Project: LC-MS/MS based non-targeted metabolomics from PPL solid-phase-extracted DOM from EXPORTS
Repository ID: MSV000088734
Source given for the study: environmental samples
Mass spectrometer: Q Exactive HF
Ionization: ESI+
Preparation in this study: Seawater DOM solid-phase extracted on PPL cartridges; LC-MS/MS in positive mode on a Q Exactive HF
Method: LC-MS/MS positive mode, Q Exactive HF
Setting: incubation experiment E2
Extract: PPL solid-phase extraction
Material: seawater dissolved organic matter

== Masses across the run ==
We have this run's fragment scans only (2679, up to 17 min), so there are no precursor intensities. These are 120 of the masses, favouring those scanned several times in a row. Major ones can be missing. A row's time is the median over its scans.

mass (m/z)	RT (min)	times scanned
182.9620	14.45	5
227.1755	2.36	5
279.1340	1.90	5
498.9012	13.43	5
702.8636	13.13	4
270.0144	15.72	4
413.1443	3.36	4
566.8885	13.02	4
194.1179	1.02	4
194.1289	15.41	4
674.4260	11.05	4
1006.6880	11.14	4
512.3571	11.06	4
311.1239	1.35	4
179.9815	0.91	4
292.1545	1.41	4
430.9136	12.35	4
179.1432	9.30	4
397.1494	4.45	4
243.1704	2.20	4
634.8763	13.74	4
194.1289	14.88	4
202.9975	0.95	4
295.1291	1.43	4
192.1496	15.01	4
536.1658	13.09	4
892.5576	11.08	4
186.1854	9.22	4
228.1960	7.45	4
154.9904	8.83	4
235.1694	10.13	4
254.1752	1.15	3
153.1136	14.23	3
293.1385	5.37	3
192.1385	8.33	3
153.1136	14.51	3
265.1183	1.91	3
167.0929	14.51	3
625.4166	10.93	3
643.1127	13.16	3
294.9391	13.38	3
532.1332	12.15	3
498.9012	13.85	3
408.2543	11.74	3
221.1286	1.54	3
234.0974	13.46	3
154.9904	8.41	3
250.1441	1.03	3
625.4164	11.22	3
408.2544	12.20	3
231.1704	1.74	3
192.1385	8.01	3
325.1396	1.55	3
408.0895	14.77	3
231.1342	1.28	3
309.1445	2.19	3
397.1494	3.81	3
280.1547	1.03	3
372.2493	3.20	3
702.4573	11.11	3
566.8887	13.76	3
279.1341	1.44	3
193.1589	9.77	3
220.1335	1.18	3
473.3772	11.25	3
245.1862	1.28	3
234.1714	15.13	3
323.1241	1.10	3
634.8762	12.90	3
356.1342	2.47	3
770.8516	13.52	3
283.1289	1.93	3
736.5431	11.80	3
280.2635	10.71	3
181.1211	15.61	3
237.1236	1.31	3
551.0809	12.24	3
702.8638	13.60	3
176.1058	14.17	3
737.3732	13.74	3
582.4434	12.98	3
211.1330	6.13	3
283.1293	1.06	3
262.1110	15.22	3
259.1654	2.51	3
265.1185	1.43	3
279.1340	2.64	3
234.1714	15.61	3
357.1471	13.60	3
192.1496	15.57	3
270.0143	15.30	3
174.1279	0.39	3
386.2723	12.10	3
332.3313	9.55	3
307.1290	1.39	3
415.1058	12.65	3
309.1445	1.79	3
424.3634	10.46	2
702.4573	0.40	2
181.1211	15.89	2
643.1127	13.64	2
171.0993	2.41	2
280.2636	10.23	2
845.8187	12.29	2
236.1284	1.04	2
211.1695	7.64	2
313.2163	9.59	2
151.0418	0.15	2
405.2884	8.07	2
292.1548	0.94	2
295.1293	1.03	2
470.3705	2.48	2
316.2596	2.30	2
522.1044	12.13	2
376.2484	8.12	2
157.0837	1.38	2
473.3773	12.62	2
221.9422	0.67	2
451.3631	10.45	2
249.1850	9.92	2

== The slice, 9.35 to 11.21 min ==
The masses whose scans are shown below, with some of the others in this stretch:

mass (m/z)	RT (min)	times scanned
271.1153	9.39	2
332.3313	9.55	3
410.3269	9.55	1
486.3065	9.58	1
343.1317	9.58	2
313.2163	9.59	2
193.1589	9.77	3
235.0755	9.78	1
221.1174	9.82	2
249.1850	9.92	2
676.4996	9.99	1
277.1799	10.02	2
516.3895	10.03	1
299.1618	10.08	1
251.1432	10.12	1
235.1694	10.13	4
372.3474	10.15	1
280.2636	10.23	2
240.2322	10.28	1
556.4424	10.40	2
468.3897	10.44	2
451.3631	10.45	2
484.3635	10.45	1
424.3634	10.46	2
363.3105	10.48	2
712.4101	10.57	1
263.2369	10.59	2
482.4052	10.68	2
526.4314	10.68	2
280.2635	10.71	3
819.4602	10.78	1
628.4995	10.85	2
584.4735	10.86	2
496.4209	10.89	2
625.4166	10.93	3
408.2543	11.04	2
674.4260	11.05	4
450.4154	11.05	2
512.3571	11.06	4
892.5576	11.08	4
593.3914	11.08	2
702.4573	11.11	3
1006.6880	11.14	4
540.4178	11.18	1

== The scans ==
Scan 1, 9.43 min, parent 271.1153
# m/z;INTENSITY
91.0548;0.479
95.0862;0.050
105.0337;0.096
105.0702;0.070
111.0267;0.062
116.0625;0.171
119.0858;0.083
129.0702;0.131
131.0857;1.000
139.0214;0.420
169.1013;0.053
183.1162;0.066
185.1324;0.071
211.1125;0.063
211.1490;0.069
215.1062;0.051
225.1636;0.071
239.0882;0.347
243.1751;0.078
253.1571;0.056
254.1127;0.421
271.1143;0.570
By mass alone: 131.0857 C10H11+, 129.0702 C10H9+, 119.0858 C9H11+, 105.0702 C8H9+, 91.0548 C7H7+. Candidate ion formulas, none certain: C17H19OS+ 0.80.

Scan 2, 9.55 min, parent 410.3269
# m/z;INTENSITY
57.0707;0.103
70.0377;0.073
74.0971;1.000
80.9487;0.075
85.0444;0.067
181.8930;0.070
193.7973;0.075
The ion is C24H44NO4+. A better scan would help confirm this. Estimated probability 0.94.

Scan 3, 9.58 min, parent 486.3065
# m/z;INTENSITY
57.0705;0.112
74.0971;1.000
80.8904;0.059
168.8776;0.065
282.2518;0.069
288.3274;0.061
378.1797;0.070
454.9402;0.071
Peaks explained: 74.0971 C4H12N+, 57.0705 C4H9+. Tentative composition C25H44NO8+. Estimated probability 0.51.

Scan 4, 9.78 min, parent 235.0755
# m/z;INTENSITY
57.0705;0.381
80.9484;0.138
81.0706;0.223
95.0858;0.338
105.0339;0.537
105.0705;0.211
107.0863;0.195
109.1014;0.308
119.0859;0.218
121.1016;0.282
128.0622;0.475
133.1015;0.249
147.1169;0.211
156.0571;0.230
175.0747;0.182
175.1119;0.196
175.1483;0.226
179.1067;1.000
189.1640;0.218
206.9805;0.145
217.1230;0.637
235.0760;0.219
By mass alone: 121.1016 C9H13+, 107.0863 C8H11+, 95.0858 C7H11+, 81.0706 C6H9+, 57.0705 C4H9+.

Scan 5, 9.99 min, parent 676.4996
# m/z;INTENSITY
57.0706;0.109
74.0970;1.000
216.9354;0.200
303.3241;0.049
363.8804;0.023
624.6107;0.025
By mass alone: 74.0970 C4H12N+. Candidate ion formulas, none certain: C36H70NO10+ 0.18.

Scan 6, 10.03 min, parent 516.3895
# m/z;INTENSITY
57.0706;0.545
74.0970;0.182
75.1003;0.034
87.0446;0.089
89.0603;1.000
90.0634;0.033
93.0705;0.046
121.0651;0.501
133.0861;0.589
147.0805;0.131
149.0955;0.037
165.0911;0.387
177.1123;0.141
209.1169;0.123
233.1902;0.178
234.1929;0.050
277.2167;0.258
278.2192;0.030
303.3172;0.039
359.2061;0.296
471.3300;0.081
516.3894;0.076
Fragment formulas: 165.0911 C10H13O2+, 121.0651 C8H9O+, 57.0706 C4H9+. Ion C28H54NO7+, likely [M+NH4]+ of C28H50O7; structure open. Estimated probability 0.89.

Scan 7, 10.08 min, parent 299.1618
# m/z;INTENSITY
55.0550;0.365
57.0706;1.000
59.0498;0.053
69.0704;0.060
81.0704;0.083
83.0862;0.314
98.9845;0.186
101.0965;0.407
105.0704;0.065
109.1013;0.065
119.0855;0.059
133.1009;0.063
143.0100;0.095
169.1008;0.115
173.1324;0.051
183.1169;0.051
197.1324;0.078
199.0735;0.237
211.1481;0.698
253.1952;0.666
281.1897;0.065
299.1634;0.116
Bis(2-butoxyethyl) hydrogen phosphate, CCCCOCCOP(=O)(O)OCCOCCCC; C12H27O6P, [M+H]+. No standard was run. Estimated probability 0.90. Likely class: Organic phosphoric acids and derivatives. A better scan would help confirm this.
Chance of each structure for C12H27O6P [M+H]+: Bis(2-butoxyethyl) hydrogen phosphate, CCCCOCCOP(=O)(O)OCCOCCCC (0.90) | something else (0.10)

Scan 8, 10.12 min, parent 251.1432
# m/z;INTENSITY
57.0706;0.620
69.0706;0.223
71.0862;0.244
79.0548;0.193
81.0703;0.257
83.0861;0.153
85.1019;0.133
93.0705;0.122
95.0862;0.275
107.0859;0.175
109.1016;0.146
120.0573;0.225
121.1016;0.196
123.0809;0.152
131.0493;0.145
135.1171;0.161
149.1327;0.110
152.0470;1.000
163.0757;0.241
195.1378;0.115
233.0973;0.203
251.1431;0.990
By mass alone: 107.0859 C8H11+, 95.0862 C7H11+, 81.0703 C6H9+, 79.0548 C6H7+, 71.0862 C5H11+.

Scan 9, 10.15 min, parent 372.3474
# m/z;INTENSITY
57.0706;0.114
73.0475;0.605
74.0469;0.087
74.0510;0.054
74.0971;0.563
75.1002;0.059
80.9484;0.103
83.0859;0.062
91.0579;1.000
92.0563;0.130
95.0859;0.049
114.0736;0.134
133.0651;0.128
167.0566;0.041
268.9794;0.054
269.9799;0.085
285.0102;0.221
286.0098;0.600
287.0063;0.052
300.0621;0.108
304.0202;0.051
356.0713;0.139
Assigned ions: 95.0859 C7H11+, 83.0859 C6H11+, 74.0971 C4H12N+, 57.0706 C4H9+. Tentative composition C22H46NO3+. Some main peaks are unassigned, so the spectrum may be mixed.

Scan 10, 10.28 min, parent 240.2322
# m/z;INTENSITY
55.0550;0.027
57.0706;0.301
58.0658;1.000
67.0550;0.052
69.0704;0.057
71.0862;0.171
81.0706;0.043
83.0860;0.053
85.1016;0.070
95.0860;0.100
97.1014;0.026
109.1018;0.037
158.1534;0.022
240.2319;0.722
Ion C15H30NO+, likely [M+H]+ of C15H29NO; structure open. Estimated probability 0.78.

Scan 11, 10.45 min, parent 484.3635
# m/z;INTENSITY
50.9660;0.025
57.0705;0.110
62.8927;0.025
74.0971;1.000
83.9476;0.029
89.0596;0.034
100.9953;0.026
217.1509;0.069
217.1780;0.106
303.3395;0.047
Candidate ion formulas, none certain: C27H50NO6+ 0.71. Under C27H50NO6+: fragments: 74.0971 C4H12N+, 57.0705 C4H9+.

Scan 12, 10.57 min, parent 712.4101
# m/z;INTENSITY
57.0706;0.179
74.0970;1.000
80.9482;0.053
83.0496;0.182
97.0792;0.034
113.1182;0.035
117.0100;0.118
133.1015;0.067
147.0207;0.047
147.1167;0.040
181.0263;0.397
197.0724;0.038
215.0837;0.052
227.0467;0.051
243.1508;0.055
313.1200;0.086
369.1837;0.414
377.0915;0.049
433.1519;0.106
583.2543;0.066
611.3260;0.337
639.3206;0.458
By mass alone: 133.1015 C10H13+, 83.0496 C5H7O+, 74.0970 C4H12N+.

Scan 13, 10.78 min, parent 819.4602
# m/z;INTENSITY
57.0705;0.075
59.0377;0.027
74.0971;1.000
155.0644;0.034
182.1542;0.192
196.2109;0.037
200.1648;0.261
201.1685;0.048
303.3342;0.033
By mass alone: 74.0971 C4H12N+, 57.0705 C4H9+.

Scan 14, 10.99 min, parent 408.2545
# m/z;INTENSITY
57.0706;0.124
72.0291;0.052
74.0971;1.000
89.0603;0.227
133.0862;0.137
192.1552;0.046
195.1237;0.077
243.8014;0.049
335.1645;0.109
By mass alone: 133.0862 C6H13O3+, 89.0603 C4H9O2+, 74.0971 C4H12N+.

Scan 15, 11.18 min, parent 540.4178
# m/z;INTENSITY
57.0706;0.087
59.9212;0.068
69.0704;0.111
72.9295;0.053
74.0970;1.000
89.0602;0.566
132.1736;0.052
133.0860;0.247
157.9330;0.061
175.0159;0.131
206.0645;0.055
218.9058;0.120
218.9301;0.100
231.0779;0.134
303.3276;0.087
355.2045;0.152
By mass alone: 133.0860 C6H13O3+, 89.0602 C4H9O2+, 74.0970 C4H12N+, 69.0704 C5H9+.

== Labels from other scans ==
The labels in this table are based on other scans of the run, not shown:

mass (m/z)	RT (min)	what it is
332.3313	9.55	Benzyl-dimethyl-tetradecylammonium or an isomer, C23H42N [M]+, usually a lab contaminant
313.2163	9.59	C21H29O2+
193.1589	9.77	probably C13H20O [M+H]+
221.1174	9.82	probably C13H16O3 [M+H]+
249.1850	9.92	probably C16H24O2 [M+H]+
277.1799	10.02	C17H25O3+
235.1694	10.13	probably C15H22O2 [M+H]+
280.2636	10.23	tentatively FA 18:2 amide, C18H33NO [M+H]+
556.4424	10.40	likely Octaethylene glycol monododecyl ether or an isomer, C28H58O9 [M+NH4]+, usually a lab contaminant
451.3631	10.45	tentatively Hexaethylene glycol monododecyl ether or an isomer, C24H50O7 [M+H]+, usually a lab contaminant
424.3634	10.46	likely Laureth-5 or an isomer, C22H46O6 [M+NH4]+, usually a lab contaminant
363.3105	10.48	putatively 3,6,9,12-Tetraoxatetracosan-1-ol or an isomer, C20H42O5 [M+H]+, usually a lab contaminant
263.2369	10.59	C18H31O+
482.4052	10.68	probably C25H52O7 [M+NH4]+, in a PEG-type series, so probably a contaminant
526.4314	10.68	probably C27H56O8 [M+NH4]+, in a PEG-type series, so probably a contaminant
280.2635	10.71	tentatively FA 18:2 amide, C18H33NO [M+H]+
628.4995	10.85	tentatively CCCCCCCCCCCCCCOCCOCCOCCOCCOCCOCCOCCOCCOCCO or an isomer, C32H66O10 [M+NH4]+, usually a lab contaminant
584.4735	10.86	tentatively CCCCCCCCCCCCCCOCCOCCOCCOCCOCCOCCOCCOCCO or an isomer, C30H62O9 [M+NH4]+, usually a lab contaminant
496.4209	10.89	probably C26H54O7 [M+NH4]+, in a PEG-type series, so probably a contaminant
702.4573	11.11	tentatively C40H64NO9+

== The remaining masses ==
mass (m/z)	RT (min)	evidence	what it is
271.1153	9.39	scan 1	unlabelled
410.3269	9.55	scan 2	probably C24H44NO4+
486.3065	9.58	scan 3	tentatively C25H44NO8+
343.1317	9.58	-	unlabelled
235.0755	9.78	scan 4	unlabelled
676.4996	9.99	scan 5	unlabelled
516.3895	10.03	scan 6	probably C28H50O7 [M+NH4]+
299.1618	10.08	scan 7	likely Bis(2-butoxyethyl) hydrogen phosphate, C12H27O6P [M+H]+, usually a lab contaminant
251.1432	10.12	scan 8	unlabelled
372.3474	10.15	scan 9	tentatively C22H46NO3+ (the spectrum may be mixed)
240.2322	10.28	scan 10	probably C15H29NO [M+H]+
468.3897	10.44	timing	probably [M+NH4]+ of the molecule that gives 451.3631 (tentatively Hexaethylene glycol monododecyl ether or an isomer), usually a lab contaminant
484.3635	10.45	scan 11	unlabelled
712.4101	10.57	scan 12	unlabelled
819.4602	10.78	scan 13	unlabelled
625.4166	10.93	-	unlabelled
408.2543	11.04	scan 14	unlabelled
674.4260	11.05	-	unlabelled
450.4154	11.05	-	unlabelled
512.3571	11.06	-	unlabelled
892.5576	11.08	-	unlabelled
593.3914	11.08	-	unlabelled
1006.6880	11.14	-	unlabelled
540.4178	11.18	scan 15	unlabelled

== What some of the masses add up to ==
- At 10.45 min, 2 masses probably come from one molecule, tentatively Hexaethylene glycol monododecyl ether or an isomer (C24H50O7), usually a lab contaminant: 451.3631 [M+H]+ and 468.3897 [M+NH4]+.